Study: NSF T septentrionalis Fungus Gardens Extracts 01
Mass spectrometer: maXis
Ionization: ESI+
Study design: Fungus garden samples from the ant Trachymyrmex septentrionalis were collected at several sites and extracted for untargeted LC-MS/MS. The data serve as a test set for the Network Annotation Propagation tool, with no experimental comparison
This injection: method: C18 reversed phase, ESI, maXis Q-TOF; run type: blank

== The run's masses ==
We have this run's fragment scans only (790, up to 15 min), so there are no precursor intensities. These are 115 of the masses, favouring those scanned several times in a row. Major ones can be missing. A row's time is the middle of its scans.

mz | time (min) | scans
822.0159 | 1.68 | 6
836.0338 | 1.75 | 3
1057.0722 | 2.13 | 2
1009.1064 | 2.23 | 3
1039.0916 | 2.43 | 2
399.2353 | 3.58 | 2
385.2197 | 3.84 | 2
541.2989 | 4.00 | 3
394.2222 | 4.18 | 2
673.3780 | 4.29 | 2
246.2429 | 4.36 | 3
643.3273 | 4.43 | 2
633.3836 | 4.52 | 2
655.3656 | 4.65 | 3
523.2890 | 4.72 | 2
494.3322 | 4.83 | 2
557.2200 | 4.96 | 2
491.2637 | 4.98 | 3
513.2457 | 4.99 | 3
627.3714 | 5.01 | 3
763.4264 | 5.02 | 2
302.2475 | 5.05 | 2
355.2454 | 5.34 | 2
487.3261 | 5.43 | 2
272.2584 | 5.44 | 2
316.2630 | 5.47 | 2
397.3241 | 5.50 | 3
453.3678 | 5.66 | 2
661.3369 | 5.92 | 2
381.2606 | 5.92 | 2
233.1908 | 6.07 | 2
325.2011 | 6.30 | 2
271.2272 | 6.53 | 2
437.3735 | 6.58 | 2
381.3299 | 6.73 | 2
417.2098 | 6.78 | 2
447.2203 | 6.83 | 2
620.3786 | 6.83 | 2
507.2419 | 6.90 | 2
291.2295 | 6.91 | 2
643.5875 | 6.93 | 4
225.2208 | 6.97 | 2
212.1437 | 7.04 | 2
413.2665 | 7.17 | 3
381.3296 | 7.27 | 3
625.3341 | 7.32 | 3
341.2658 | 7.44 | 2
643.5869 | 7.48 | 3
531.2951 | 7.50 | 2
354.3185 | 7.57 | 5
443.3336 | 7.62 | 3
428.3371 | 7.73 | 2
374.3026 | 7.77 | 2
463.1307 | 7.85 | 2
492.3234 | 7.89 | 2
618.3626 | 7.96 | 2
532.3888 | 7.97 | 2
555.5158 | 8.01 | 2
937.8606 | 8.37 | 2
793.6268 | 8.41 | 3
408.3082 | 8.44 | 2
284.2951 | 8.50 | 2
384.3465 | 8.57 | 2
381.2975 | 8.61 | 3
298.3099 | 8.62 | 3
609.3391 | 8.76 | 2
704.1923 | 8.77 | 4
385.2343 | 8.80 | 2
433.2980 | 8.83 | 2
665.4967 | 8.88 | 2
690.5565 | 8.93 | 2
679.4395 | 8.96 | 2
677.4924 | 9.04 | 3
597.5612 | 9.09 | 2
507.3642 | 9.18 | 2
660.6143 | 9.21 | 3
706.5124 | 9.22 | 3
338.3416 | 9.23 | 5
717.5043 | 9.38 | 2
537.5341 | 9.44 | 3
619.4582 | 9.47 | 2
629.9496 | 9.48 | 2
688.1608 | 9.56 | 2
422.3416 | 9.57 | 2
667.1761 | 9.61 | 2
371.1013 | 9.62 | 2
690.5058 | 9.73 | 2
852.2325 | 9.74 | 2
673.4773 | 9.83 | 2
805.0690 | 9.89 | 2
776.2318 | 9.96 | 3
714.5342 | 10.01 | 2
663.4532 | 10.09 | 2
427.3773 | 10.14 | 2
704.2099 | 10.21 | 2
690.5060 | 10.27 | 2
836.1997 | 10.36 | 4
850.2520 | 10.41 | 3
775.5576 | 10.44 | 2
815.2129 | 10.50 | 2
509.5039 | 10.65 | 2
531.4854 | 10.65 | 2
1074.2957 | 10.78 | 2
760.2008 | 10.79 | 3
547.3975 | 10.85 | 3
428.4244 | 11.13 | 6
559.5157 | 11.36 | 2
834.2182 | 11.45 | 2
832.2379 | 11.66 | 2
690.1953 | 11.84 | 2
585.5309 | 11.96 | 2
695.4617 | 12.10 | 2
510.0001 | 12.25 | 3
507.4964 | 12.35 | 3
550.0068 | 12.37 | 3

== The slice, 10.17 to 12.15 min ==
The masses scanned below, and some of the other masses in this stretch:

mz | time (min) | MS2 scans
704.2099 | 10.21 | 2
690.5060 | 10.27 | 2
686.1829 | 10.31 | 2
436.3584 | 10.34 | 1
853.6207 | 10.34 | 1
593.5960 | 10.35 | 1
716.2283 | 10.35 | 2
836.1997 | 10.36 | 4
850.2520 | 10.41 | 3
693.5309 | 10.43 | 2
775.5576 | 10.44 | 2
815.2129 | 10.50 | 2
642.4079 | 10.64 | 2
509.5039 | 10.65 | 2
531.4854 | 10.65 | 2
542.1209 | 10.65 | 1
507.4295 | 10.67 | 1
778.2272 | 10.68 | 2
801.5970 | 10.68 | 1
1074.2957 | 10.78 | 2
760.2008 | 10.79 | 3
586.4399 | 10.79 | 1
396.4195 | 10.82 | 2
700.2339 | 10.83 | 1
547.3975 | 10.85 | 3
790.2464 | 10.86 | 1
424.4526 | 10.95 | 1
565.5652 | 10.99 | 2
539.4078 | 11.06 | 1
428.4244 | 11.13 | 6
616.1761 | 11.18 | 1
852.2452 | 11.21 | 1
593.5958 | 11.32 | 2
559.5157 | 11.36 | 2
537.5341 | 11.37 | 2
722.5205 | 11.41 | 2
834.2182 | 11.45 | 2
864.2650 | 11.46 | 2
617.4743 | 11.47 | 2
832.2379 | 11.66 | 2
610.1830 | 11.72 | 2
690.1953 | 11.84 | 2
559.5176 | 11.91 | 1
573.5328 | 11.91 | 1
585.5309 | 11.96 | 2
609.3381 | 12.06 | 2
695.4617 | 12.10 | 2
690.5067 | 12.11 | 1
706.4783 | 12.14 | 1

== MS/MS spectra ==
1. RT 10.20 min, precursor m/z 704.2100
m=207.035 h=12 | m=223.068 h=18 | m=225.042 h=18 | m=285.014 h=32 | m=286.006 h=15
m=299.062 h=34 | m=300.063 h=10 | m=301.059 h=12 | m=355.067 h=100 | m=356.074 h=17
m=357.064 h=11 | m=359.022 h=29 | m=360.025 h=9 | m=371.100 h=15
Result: Reads as siloxane background ion.

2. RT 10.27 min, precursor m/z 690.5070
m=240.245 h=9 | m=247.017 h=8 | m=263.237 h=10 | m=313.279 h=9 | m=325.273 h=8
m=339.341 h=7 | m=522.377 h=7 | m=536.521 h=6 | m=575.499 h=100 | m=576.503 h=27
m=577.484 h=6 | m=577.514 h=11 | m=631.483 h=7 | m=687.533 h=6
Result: Composition C37H73NO8P+; not identified further. A better scan would help confirm this.

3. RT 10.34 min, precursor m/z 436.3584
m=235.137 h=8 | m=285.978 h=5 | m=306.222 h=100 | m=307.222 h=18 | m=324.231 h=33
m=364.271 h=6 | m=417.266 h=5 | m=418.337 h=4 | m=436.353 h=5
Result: Tentative formulas, best first: C30H46NO+, score 0.17.

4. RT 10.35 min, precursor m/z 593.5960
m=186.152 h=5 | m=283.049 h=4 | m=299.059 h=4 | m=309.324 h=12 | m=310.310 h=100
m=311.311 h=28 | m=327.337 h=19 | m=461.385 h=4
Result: Tentatively CCCCCCCCCCCCCCCCCC(=O)NCCNC(=O)CCCCCCCCCCCCCCCCC or a related isomer (C38H76N2O2, [M+H]+). A better scan would help confirm this.

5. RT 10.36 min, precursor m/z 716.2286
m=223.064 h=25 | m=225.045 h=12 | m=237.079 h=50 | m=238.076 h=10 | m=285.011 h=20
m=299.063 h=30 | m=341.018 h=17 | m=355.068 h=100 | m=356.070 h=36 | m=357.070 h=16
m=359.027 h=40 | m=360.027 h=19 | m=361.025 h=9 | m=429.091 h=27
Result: Reads as siloxane background ion.

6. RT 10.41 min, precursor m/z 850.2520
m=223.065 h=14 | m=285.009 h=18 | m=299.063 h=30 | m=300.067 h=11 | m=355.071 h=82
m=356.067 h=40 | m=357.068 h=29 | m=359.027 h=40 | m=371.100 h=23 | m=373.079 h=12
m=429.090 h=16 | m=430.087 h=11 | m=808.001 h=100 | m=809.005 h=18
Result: Reads as siloxane background ion.

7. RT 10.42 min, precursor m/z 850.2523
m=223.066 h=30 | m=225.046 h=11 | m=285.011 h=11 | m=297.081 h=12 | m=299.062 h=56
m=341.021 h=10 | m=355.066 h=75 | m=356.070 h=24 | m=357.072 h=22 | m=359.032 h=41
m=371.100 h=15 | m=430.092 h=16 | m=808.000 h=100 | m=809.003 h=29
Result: Reads as siloxane background ion.

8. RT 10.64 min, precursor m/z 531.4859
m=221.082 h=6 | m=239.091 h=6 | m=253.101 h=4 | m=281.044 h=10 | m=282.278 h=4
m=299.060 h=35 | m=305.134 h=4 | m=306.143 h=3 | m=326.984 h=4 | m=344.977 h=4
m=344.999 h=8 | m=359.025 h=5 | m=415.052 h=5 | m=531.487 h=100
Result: Composition C32H64N2NaO2+; not identified further. This ion alone may not settle the call.

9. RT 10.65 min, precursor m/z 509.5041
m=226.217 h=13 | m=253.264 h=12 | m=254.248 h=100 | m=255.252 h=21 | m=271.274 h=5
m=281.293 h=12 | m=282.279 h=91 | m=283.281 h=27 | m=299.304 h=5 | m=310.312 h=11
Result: Assigned ions: 282.279 C18H36NO+, 254.248 C16H32NO+, 226.217 C14H28NO+. Tentatively N-[2-(tetradecanoylamino)ethyl]hexadecanamide, CCCCCCCCCCCCCCCC(=O)NCCNC(=O)CCCCCCCCCCCCC or a related isomer (C32H64N2O2, [M+H]+). Class: Fatty Acyls.

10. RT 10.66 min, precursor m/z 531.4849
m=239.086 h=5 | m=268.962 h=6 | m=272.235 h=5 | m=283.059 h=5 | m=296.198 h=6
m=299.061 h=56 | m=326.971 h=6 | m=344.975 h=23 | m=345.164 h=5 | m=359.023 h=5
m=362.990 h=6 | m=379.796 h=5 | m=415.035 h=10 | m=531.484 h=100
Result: Comes out with scan 9, and the two masses fit one molecule, C32H64N2O2, as [M+H]+ there and [M+Na]+ here. That would make the ion C32H64N2NaO2+.

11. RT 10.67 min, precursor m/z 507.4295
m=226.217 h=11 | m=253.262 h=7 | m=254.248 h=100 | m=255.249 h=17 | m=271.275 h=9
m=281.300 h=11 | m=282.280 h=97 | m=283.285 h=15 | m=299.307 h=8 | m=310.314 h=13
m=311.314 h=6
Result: Tentative formulas, best first: C34H55N2O+, score 0.35.

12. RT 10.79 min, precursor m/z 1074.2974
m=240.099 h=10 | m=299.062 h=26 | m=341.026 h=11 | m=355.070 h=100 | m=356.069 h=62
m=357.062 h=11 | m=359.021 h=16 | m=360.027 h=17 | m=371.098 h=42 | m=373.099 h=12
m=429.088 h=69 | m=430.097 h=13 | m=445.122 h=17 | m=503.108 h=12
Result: Reads as siloxane background ion.

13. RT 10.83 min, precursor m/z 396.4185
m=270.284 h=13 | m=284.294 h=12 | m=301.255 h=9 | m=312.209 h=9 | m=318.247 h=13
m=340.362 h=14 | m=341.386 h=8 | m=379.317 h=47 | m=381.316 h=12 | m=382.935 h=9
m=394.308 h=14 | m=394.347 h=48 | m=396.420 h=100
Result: Ion formula probably C26H54NO+. A better scan would help confirm this. Some main peaks are unassigned, so the spectrum may be mixed.

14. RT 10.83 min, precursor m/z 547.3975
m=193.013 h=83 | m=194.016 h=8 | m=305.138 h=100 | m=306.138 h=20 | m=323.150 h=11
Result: Likely formula C33H54O6 ([M+H]+, ion C33H55O6+). Class: Benzene and substituted derivatives.
Possible structures for C33H54O6 [M+H]+ (probability):
Tris(2-ethylhexyl)trimellitate, CCCCC(CC)COC(=O)c1ccc(C(=O)OCC(CC)CCCC)c(C(=O)OCC(CC)CCCC)c1 0.27
trioctyl benzene-1,2,4-tricarboxylate, CCCCCCCCOC(=O)c1ccc(C(=O)OCCCCCCCC)c(C(=O)OCCCCCCCC)c1 0.19
tris(6-methylheptyl) benzene-1,2,4-tricarboxylate, CC(C)CCCCCOC(=O)c1ccc(C(=O)OCCCCCC(C)C)c(C(=O)OCCCCCC(C)C)c1 0.05
trioctan-2-yl benzene-1,2,4-tricarboxylate, CCCCCCC(C)OC(=O)c1ccc(C(=O)OC(C)CCCCCC)c(C(=O)OC(C)CCCCCC)c1 0.04
other 0.45

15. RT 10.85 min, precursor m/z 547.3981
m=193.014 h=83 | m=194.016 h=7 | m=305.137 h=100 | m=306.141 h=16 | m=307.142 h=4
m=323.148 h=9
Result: Fragment formulas: 323.148 C17H23O6+, 305.137 C17H21O5+, 193.014 C9H5O5+. Likely formula C33H54O6 ([M+H]+, ion C33H55O6+). Class: Benzene and substituted derivatives.
Possible structures for C33H54O6 [M+H]+ (probability):
Tris(2-ethylhexyl)trimellitate, CCCCC(CC)COC(=O)c1ccc(C(=O)OCC(CC)CCCC)c(C(=O)OCC(CC)CCCC)c1 0.27
trioctyl benzene-1,2,4-tricarboxylate, CCCCCCCCOC(=O)c1ccc(C(=O)OCCCCCCCC)c(C(=O)OCCCCCCCC)c1 0.19
tris(6-methylheptyl) benzene-1,2,4-tricarboxylate, CC(C)CCCCCOC(=O)c1ccc(C(=O)OCCCCCC(C)C)c(C(=O)OCCCCCC(C)C)c1 0.05
trioctan-2-yl benzene-1,2,4-tricarboxylate, CCCCCCC(C)OC(=O)c1ccc(C(=O)OC(C)CCCCCC)c(C(=O)OC(C)CCCCCC)c1 0.04
other 0.45

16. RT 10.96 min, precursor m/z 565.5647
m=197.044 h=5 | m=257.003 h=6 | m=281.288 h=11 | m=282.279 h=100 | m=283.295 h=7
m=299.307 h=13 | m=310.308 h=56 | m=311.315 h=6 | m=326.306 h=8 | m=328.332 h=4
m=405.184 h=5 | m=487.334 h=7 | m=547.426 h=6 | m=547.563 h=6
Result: Tentatively N-[2-(hexadecanoylamino)ethyl]octadecanamide, CCCCCCCCCCCCCCCCCC(=O)NCCNC(=O)CCCCCCCCCCCCCCC or a related isomer (C36H72N2O2, [M+H]+). A better scan would help confirm this.

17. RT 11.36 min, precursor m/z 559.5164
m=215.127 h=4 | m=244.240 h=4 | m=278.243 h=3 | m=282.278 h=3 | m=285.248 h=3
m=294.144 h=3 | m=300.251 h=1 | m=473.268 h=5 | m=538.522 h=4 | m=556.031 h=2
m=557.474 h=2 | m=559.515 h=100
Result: Composition C34H68N2NaO2+; not identified further. This ion alone may not settle the call.

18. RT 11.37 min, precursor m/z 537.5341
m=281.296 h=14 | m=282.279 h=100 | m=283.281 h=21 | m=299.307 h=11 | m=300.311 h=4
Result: Assigned ions: 299.307 C18H39N2O+, 282.279 C18H36NO+, 281.296 C18H37N2+. Tentatively N-[2-(hexadecanoylamino)ethyl]hexadecanamide, CCCCCCCCCCCCCCCC(=O)NCCNC(=O)CCCCCCCCCCCCCCC or a related isomer (C34H68N2O2, [M+H]+). Class: Fatty Acyls.

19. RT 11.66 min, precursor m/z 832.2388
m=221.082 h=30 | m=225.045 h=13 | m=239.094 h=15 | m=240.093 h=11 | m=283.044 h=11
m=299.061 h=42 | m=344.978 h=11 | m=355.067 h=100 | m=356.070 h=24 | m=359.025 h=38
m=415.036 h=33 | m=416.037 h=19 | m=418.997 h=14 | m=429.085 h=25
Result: Reads as siloxane background ion.

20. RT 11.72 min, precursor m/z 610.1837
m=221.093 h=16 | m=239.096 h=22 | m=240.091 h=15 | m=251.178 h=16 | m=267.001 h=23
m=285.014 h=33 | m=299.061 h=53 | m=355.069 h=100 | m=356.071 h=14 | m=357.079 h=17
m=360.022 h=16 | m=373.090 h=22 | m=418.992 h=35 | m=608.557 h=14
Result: Reads as siloxane background ion. A better scan would help confirm this.

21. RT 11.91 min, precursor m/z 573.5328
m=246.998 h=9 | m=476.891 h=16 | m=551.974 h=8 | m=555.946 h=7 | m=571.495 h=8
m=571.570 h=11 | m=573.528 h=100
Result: Reads as inorganic or metal-containing ion.

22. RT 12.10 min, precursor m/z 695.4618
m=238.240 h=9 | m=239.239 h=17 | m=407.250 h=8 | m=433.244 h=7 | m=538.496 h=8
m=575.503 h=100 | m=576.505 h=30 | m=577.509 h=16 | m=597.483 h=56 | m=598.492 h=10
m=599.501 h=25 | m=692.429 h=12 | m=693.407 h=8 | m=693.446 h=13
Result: Assigned product ions: 597.483 C37H66NaO4+, 575.503 C35H68NaO4+. Likely the lipid PA 34:2 (C37H69O8P, [M+Na]+).

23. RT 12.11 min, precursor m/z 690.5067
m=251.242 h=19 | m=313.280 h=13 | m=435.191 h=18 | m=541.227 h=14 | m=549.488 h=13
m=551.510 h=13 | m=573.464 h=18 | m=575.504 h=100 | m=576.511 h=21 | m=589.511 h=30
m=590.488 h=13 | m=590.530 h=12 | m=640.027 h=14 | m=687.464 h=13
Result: Elutes with scan 22, and the two masses fit one molecule, C37H69O8P, as [M+Na]+ there and [M+NH4]+ here. The ion is then C37H73NO8P+.

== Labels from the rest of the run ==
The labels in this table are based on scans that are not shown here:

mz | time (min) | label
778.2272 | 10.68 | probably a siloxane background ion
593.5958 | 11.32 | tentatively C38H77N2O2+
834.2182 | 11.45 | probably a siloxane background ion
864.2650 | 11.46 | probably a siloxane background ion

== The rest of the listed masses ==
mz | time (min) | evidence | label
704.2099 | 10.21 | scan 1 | probably a siloxane background ion
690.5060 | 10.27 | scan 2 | probably C37H73NO8P+
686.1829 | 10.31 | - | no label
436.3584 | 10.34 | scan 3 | no label
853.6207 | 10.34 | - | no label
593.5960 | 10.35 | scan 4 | tentatively CCCCCCCCCCCCCCCCCC(=O)NCCNC(=O)CCCCCCCCCCCCCCCCC or an isomer, C38H76N2O2 [M+H]+, usually a lab contaminant
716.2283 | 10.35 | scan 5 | probably a siloxane background ion
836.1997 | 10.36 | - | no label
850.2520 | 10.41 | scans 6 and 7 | probably a siloxane background ion
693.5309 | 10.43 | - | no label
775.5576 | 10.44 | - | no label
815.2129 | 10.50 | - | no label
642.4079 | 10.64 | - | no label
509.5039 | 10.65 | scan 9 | tentatively N-[2-(tetradecanoylamino)ethyl]hexadecanamide or an isomer, C32H64N2O2 [M+H]+, usually a lab contaminant
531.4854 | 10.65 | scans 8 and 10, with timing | probably [M+Na]+ of the molecule that gives 509.5039 (C32H64N2O2), usually a lab contaminant
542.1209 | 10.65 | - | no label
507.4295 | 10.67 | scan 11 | no label
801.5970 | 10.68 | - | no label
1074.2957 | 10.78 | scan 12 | probably a siloxane background ion
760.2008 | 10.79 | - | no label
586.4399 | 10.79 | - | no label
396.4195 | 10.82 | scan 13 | tentatively C26H54NO+ (the spectrum may be mixed)
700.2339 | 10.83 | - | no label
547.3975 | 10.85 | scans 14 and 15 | probably C33H54O6 [M+H]+
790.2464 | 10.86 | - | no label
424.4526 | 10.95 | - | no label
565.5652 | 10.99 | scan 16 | tentatively N-[2-(hexadecanoylamino)ethyl]octadecanamide or an isomer, C36H72N2O2 [M+H]+, usually a lab contaminant
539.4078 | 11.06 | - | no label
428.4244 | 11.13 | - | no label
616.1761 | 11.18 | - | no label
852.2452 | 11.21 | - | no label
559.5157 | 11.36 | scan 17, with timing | probably [M+Na]+ of the molecule that gives 537.5341 (tentatively N-[2-(hexadecanoylamino)ethyl]hexadecanamide or an isomer), usually a lab contaminant
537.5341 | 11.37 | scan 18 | tentatively N-[2-(hexadecanoylamino)ethyl]hexadecanamide or an isomer, C34H68N2O2 [M+H]+, usually a lab contaminant
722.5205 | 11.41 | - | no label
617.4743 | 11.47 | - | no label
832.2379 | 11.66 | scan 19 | probably a siloxane background ion
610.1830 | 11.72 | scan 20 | probably a siloxane background ion
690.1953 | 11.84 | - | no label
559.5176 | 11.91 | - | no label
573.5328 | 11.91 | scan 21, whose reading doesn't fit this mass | no label
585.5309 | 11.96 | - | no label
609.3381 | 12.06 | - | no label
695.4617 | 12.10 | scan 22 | likely PA 34:2, C37H69O8P [M+Na]+
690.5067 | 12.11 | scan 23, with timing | probably [M+NH4]+ of the molecule that gives 695.4617 (likely PA 34:2)
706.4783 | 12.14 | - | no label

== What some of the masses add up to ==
- At 10.65 min, 2 masses probably come from one molecule, tentatively N-[2-(tetradecanoylamino)ethyl]hexadecanamide or an isomer (C32H64N2O2), usually a lab contaminant: 509.5039 [M+H]+ and 531.4854 [M+Na]+.
- At 11.37 min, 2 masses probably come from one molecule, tentatively N-[2-(hexadecanoylamino)ethyl]hexadecanamide or an isomer (C34H68N2O2), usually a lab contaminant: 537.5341 [M+H]+ and 559.5157 [M+Na]+.
- At 12.10 min, 2 masses probably come from one molecule, likely PA 34:2 (C37H69O8P): 695.4617 [M+Na]+ and 690.5067 [M+NH4]+.